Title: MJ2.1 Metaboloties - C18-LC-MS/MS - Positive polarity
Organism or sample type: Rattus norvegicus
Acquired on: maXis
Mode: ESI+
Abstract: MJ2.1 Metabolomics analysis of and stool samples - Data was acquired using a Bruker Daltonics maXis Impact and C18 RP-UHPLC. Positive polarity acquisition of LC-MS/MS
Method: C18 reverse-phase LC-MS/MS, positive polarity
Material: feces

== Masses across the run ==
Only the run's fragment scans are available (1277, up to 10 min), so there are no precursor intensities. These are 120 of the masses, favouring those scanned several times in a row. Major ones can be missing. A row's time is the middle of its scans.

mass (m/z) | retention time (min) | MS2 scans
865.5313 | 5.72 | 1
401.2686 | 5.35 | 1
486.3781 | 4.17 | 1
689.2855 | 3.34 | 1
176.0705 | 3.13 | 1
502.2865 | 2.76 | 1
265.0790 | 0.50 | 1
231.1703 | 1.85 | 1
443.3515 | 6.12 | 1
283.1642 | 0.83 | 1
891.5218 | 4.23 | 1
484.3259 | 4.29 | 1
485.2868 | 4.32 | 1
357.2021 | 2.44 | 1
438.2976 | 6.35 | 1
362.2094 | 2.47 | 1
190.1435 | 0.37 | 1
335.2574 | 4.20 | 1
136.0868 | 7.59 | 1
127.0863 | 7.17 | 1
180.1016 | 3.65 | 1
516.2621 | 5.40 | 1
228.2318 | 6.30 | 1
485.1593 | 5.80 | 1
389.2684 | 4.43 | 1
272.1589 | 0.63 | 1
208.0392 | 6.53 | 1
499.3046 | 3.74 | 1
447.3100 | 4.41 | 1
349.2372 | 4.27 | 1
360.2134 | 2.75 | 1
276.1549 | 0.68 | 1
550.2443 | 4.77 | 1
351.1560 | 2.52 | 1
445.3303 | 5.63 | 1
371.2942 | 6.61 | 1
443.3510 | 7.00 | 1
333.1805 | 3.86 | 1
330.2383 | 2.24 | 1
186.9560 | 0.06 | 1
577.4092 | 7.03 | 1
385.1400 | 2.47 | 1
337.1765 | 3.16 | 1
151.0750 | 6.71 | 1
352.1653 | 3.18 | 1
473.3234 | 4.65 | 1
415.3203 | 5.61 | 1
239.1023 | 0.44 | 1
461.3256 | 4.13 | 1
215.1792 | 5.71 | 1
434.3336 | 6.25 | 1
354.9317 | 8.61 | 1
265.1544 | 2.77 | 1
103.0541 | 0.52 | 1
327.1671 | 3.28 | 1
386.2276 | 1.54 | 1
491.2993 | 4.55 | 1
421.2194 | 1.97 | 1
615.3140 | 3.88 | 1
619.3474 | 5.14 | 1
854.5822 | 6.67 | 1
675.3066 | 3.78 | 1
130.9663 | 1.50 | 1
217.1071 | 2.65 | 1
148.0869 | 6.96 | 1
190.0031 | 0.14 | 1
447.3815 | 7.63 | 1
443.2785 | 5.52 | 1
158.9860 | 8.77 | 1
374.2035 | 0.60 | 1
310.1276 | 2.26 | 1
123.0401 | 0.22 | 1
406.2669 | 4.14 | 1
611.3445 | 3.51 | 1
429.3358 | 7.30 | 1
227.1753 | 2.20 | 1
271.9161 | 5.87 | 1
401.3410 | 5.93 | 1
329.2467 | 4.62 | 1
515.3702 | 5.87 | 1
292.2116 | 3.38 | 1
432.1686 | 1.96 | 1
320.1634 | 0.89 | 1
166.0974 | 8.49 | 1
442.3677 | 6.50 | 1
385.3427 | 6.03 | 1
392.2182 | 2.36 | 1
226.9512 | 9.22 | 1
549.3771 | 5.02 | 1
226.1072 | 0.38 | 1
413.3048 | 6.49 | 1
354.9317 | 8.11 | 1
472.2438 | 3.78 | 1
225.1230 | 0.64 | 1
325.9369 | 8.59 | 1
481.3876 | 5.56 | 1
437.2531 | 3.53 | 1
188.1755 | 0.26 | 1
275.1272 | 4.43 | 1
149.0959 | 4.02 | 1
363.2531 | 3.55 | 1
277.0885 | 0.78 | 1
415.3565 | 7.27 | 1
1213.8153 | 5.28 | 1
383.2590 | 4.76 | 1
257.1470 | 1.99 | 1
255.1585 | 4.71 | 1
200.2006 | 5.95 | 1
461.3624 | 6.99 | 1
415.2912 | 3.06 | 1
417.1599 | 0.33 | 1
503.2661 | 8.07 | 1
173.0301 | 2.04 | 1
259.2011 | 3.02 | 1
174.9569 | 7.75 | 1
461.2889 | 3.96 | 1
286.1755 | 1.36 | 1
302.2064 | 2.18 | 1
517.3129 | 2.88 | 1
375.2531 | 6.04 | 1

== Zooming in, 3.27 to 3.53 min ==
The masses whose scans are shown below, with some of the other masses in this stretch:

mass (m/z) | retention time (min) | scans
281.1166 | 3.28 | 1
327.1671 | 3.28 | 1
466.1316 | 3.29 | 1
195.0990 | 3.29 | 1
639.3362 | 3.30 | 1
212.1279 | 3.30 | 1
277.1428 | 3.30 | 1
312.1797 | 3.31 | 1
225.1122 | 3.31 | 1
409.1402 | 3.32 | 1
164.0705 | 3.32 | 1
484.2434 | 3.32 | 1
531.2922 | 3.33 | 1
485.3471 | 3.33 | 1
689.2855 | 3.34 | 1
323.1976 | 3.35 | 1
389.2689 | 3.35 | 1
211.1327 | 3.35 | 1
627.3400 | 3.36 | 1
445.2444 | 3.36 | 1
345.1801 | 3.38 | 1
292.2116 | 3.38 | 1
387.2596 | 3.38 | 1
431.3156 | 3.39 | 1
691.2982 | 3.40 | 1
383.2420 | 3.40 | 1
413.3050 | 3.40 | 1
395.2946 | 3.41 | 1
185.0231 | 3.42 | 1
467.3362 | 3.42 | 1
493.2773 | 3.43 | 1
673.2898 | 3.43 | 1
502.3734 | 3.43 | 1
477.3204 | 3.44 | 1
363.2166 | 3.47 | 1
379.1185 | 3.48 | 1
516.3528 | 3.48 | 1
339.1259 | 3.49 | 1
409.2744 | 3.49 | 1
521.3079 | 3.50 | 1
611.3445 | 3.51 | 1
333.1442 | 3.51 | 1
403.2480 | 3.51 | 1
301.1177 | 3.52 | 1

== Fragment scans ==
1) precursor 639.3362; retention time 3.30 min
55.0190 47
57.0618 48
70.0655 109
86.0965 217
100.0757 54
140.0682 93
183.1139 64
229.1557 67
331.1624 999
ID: Fragments with one fitting formula: 100.0757 C5H10NO+, 86.0965 C5H12N+, 70.0655 C4H8N+. Possible markers: 86.0965 (leucine or isoleucine immonium).

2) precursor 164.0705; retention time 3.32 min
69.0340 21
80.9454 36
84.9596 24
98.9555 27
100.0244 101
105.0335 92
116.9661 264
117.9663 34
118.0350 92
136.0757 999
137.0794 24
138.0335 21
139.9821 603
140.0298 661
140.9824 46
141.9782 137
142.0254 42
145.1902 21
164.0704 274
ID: Composition C9H10NO2+; not identified further. Another ion of the same compound would help confirm this. Much of the strong signal is not assigned to this ion.

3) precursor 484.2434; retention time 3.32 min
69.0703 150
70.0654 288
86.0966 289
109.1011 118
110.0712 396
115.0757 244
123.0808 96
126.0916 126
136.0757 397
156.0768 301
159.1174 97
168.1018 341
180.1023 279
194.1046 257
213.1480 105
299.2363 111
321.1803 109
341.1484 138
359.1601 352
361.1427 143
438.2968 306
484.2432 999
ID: Best ion formula, uncertain: C26H34N3O6+. This scan alone may not settle the call. (p = 0.87).
Fragment ions: 69.0703: C5H9+; 70.0654: C4H8N+; 86.0966: C5H12N+; 109.1011: C8H13+; 110.0712: C5H8N3+; 115.0757: C6H11O2+; 123.0808: C8H11O+; 126.0916: C7H12NO+; 136.0757: C8H10NO+; 156.0768: C6H10N3O2+; 159.1174: C12H15+; 168.1018: C9H14NO2+; 180.1023: C10H14NO2+; 194.1046: C10H14N2O2+•; 213.1480: C12H21O3+; 299.2363: C21H31O+; 321.1803: C17H25N2O4+; 341.1484: C19H21N2O4+; 359.1601: C19H23N2O5+; 361.1427: C23H21O4+; 484.2432: C26H34N3O6+ (precursor)

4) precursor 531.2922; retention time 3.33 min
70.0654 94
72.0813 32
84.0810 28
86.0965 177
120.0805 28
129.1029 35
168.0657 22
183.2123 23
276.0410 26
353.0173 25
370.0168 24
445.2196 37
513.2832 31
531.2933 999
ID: Neutral losses: H2O to 513.2832. Fragments with one fitting formula: 168.0657 C8H10NO3+, 120.0805 C8H10N+, 86.0965 C5H12N+, 84.0810 C5H10N+, 72.0813 C4H10N+, 70.0654 C4H8N+. Possible markers: 120.0805 (phenylalanine immonium), 86.0965 (leucine or isoleucine immonium), 84.0810 (lysine or pipecolate immonium). Ranked ion formulas (unconfirmed): C25H43N2O10+ 0.08.

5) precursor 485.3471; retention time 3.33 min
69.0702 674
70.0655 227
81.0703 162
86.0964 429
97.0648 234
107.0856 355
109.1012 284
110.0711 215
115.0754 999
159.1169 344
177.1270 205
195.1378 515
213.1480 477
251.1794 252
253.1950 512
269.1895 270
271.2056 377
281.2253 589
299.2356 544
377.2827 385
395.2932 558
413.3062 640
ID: Fragments with one fitting formula: 159.1169 C12H15+, 115.0754 C6H11O2+, 110.0711 C5H8N3+, 109.1012 C8H13+, 107.0856 C8H11+, 97.0648 C6H9O+, 86.0964 C5H12N+, 81.0703 C6H9+, 70.0655 C4H8N+, 69.0702 C5H9+. Possible markers: 110.0711 (histidine immonium), 86.0964 (leucine or isoleucine immonium), 70.0655 (proline immonium).

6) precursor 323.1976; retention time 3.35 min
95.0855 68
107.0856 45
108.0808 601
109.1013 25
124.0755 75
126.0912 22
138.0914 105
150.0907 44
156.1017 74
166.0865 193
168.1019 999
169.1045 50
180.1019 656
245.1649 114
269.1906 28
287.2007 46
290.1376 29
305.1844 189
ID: Best ion formula, uncertain: C17H27N2O4+. (p = 0.64).
Fragment ions: 95.0855: C7H11+; 107.0856: C8H11+; 108.0808: C7H10N+; 124.0755: C7H10NO+; 138.0914: C8H12NO+; 150.0907: C9H12NO+; 156.1017: C8H14NO2+; 166.0865: C9H12NO2+; 168.1019: C9H14NO2+; 180.1019: C10H14NO2+; 245.1649: C15H21N2O+ (loss of C2H6O3)

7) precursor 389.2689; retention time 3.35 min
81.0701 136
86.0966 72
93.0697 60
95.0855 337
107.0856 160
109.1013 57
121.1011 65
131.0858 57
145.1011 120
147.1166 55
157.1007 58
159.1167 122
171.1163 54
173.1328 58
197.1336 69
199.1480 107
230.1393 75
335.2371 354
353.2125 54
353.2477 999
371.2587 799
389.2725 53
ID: Likely formula C24H40O6 ([M+H-2H2O]+, ion C24H37O4+). (p = 0.81). Class: Steroids and steroid derivatives.
Fragment ions: 81.0701: C6H9+; 93.0697: C7H9+; 95.0855: C7H11+; 107.0856: C8H11+; 109.1013: C8H13+; 121.1011: C9H13+; 131.0858: C10H11+; 145.1011: C11H13+; 147.1166: C11H15+; 157.1007: C12H13+; 159.1167: C12H15+; 171.1163: C13H15+; 173.1328: C13H17+; 199.1480: C15H19+; 335.2371: C24H31O+ (loss of 3 H2O); 353.2477: C24H33O2+ (loss of 2 H2O); 371.2587: C24H35O3+ (loss of H2O); 389.2725: C24H37O4+ (precursor)
Structure candidates, most likely first: 3beta,7alpha,12alpha-Trihydroxychol-5-en-24-oic Acid, CC(CCC(=O)O)C1CCC2C3C(O)C=C4CC(O)CCC4(C)C3CC(O)C12C as [M+H-H2O]+ 0.11; CC(CCC(=O)O)C1CCC2C3C(O)C(O)C4CC(O)CCC4(C)C3CC(O)C12C as [M+H-2H2O]+ 0.05; CC(CCC(=O)O)C1CCC2C3C(=O)C(O)C4CC(O)CCC4(C)C3CCC12C as [M+H-H2O]+ 0.04; something else 0.80

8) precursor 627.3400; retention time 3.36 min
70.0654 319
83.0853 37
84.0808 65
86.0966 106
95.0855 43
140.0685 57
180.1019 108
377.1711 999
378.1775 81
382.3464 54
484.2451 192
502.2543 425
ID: Likely formula C33H46N4O8 ([M+H]+, ion C33H47N4O8+). This scan alone may not settle the call. (p = 0.75).
Fragment ions: 70.0654: C4H8N+; 84.0808: C5H10N+; 86.0966: C5H12N+; 95.0855: C7H11+; 180.1019: C10H14NO2+; 377.1711: C19H25N2O6+; 382.3464: C27H44N+; 484.2451: C26H34N3O6+; 502.2543: C26H36N3O7+

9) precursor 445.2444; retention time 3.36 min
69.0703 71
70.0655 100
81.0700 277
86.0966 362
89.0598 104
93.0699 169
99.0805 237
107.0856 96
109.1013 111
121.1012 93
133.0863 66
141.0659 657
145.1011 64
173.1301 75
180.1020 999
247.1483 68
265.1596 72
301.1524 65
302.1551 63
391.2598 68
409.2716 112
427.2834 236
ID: Fragments with one fitting formula: 145.1011 C11H13+, 141.0659 C6H9N2O2+, 133.0863 C6H13O3+, 121.1012 C9H13+, 109.1013 C8H13+, 107.0856 C8H11+, 99.0805 C6H11O+, 93.0699 C7H9+, 89.0598 C4H9O2+, 86.0966 C5H12N+, 81.0700 C6H9+, 70.0655 C4H8N+, 69.0703 C5H9+. Possible markers: 86.0966 (leucine or isoleucine immonium). Ranked ion formulas (unconfirmed): C23H33N4O5+ 0.13.

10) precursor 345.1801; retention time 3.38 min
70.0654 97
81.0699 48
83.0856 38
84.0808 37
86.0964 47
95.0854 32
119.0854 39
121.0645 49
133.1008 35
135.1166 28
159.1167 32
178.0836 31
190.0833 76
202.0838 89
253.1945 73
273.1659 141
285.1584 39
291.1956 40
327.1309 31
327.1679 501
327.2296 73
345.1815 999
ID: Best ion formula, uncertain: C19H25N2O4+.

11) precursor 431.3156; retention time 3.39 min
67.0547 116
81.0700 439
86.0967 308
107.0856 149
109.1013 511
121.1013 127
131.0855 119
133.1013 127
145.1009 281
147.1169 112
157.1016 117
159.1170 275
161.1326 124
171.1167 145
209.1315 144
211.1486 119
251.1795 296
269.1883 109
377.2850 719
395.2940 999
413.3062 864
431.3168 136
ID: Neutral losses: H2O to 413.3062, 2 H2O to 395.2940, 3 H2O to 377.2850. Fragments with one fitting formula: 171.1167 C13H15+, 161.1326 C12H17+, 159.1170 C12H15+, 157.1016 C12H13+, 147.1169 C11H15+, 145.1009 C11H13+, 133.1013 C10H13+, 131.0855 C10H11+, 121.1013 C9H13+, 109.1013 C8H13+, 107.0856 C8H11+, 86.0967 C5H12N+, 81.0700 C6H9+, 67.0547 C5H7+. Possible markers: 86.0967 (leucine or isoleucine immonium).

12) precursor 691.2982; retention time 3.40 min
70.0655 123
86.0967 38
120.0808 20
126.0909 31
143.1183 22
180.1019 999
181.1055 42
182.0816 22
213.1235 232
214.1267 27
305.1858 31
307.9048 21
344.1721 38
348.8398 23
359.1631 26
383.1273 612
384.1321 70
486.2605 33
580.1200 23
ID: Fragments with one fitting formula: 70.0655 C4H8N+. Ranked ion formulas (unconfirmed): C37H47N4O5S2+ 0.33.

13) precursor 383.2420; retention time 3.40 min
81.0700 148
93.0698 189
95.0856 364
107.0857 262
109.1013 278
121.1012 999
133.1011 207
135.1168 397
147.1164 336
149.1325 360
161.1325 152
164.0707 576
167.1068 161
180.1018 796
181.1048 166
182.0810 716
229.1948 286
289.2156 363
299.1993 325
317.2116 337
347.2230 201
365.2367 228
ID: Best ion formula, uncertain: C21H35O6+. Another ion of the same compound would help confirm this. (p = 0.85).
Fragment ions: 81.0700: C6H9+; 93.0698: C7H9+; 95.0856: C7H11+; 107.0857: C8H11+; 109.1013: C8H13+; 121.1012: C9H13+; 133.1011: C10H13+; 135.1168: C10H15+; 147.1164: C11H15+; 149.1325: C11H17+; 161.1325: C12H17+; 167.1068: C10H15O2+; 229.1948: C17H25+; 289.2156: C19H29O2+ (loss of C2H6O4); 317.2116: C20H29O3+

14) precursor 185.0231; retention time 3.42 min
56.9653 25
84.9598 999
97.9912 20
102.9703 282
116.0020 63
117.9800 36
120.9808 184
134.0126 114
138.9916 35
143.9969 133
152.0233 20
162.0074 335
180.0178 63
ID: Probably not a sample metabolite as such: calcium adduct ion, CaC5H9N2O3+. (p = 0.93)

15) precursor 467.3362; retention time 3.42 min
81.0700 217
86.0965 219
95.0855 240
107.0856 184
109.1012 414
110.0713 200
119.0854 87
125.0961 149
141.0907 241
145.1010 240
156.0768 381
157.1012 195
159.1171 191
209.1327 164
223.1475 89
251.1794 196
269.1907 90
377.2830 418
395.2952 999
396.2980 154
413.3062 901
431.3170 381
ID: Fragments with one fitting formula: 159.1171 C12H15+, 157.1012 C12H13+, 156.0768 C6H10N3O2+, 145.1010 C11H13+, 141.0907 C8H13O2+, 125.0961 C8H13O+, 119.0854 C9H11+, 110.0713 C5H8N3+, 109.1012 C8H13+, 107.0856 C8H11+, 95.0855 C7H11+, 86.0965 C5H12N+, 81.0700 C6H9+. Possible markers: 110.0713 (histidine immonium), 86.0965 (leucine or isoleucine immonium).

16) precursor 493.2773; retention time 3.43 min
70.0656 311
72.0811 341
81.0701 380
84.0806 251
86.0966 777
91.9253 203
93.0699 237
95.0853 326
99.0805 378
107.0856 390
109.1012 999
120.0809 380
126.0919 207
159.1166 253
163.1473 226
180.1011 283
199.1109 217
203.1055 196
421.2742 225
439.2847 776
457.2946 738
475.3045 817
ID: Fragments with one fitting formula: 159.1166 C12H15+, 126.0919 C7H12NO+, 120.0809 C8H10N+, 109.1012 C8H13+, 107.0856 C8H11+, 99.0805 C6H11O+, 95.0853 C7H11+, 93.0699 C7H9+, 86.0966 C5H12N+, 84.0806 C5H10N+, 81.0701 C6H9+, 72.0811 C4H10N+, 70.0656 C4H8N+. Possible markers: 120.0809 (phenylalanine immonium), 86.0966 (leucine or isoleucine immonium), 84.0806 (lysine or pipecolate immonium).

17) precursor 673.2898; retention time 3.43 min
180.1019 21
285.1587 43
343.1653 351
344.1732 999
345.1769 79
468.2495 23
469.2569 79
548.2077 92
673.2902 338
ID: Ranked ion formulas (unconfirmed): C41H41N2O7+ 0.24.

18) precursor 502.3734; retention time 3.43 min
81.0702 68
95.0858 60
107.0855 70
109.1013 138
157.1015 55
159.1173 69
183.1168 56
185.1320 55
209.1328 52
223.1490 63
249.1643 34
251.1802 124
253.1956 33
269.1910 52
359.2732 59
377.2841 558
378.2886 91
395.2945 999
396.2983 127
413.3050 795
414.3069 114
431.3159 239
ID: Likely formula C27H48O7 ([M+NH4]+, ion C27H52NO7+).

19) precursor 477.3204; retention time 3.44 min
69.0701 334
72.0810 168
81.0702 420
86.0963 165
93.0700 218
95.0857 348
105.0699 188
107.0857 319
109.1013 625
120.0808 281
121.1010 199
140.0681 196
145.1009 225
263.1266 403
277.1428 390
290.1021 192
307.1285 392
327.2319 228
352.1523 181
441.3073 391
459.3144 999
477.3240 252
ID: Fragments with one fitting formula: 145.1009 C11H13+, 121.1010 C9H13+, 120.0808 C8H10N+, 109.1013 C8H13+, 107.0857 C8H11+, 105.0699 C8H9+, 95.0857 C7H11+, 93.0700 C7H9+, 86.0963 C5H12N+, 81.0702 C6H9+, 72.0810 C4H10N+, 69.0701 C5H9+. Possible markers: 120.0808 (phenylalanine immonium), 86.0963 (leucine or isoleucine immonium).

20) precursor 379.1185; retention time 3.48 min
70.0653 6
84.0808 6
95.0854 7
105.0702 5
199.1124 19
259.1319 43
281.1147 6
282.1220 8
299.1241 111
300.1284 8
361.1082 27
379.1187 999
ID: Best ion formula, uncertain: C17H24NaO6S+.

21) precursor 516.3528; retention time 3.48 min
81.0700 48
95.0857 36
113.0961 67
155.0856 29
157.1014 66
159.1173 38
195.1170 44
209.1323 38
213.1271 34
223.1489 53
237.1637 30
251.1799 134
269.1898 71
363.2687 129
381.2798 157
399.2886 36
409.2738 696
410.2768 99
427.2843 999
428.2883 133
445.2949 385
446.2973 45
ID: Likely formula C27H46O8 ([M+NH4]+, ion C27H50NO8+). (p = 0.88). Class: Steroids and steroid derivatives.
Fragment ions: 81.0700: C6H9+; 113.0961: C7H13O+; 157.1014: C12H13+; 195.1170: C15H15+; 223.1489: C17H19+; 251.1799: C19H23+; 269.1898: C19H25O+; 381.2798: C26H37O2+; 427.2843: C27H39O4+; 445.2949: C27H41O5+

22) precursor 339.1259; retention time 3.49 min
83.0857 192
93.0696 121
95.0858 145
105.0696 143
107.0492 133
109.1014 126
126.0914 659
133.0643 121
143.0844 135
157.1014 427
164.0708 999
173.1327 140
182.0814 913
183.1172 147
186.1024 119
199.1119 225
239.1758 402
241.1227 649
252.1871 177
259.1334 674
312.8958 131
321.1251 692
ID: Best ion formula, uncertain: C17H23O5S+. Another ion of the same compound would help confirm this.

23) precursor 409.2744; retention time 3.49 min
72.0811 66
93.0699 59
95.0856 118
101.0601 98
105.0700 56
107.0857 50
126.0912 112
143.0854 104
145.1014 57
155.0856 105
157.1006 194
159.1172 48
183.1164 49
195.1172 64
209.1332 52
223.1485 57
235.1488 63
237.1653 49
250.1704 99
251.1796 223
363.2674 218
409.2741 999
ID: Fragments with one fitting formula: 159.1172 C12H15+, 157.1006 C12H13+, 155.0856 C12H11+, 145.1014 C11H13+, 143.0854 C11H11+, 126.0912 C7H12NO+, 107.0857 C8H11+, 105.0700 C8H9+, 101.0601 C5H9O2+, 95.0856 C7H11+, 93.0699 C7H9+, 72.0811 C4H10N+.

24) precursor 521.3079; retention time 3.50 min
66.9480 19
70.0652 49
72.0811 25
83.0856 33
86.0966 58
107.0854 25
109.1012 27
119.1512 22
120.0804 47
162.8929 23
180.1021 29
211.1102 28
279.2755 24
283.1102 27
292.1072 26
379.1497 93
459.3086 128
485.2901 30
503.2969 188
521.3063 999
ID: Appears at about the same time as scan 21, and together they fit one molecule, C27H46O8, as [M+NH4]+ there and [M+Na]+ here. Going by this scan only: Neutral losses: H2O to 503.2969. Fragments with one fitting formula: 120.0804 C8H10N+, 109.1012 C8H13+, 107.0854 C8H11+, 86.0966 C5H12N+, 83.0856 C6H11+, 72.0811 C4H10N+, 70.0652 C4H8N+. Possible markers: 120.0804 (phenylalanine immonium), 86.0966 (leucine or isoleucine immonium), 70.0652 (proline immonium).

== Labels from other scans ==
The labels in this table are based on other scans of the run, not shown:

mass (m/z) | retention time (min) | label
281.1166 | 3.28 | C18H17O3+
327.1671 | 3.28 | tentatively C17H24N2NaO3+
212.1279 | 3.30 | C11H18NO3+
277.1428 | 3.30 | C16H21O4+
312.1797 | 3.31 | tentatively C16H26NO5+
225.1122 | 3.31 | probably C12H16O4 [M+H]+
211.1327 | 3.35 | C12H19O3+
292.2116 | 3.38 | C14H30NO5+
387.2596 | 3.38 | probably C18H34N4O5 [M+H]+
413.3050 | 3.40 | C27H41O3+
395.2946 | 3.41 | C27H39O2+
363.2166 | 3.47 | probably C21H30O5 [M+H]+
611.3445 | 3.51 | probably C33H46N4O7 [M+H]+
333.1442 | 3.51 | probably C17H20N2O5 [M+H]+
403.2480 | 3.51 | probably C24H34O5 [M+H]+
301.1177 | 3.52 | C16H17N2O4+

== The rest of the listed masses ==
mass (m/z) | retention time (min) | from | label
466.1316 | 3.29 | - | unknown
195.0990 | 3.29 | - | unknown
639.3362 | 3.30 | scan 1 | unknown
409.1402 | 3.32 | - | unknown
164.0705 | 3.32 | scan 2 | probably C9H10NO2+ (the spectrum may be mixed)
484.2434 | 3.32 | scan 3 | tentatively C26H34N3O6+
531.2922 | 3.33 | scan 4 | unknown
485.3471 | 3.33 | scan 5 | unknown
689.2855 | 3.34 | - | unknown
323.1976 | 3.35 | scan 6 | tentatively C17H27N2O4+
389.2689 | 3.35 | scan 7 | probably C24H40O6 [M+H-2H2O]+
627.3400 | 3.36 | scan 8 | probably C33H46N4O8 [M+H]+
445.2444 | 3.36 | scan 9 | unknown
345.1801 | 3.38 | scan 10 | tentatively C19H25N2O4+
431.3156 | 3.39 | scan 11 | unknown
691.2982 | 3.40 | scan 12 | unknown
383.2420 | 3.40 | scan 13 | tentatively C21H35O6+
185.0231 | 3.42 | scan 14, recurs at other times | probably a calcium adduct ion (perhaps background, or a peak's tail)
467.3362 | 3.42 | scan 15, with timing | probably [M+H-H2O]+ of the molecule that gives 502.3734 (C27H48O7)
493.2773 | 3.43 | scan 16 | unknown
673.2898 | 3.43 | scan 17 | unknown
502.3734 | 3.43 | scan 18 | probably C27H48O7 [M+NH4]+
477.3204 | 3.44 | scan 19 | unknown
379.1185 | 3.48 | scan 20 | tentatively C17H24NaO6S+
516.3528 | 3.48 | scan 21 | probably C27H46O8 [M+NH4]+
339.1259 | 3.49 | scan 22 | tentatively C17H23O5S+
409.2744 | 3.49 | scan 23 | unknown
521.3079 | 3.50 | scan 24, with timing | probably [M+Na]+ of the molecule that gives 516.3528 (C27H46O8)

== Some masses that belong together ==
- At 3.43 min, 2 masses probably come from one molecule, C27H48O7: 502.3734 [M+NH4]+ and 467.3362 [M+H-H2O]+.
- At 3.48 min, 2 masses probably come from one molecule, C27H46O8: 516.3528 [M+NH4]+ and 521.3079 [M+Na]+.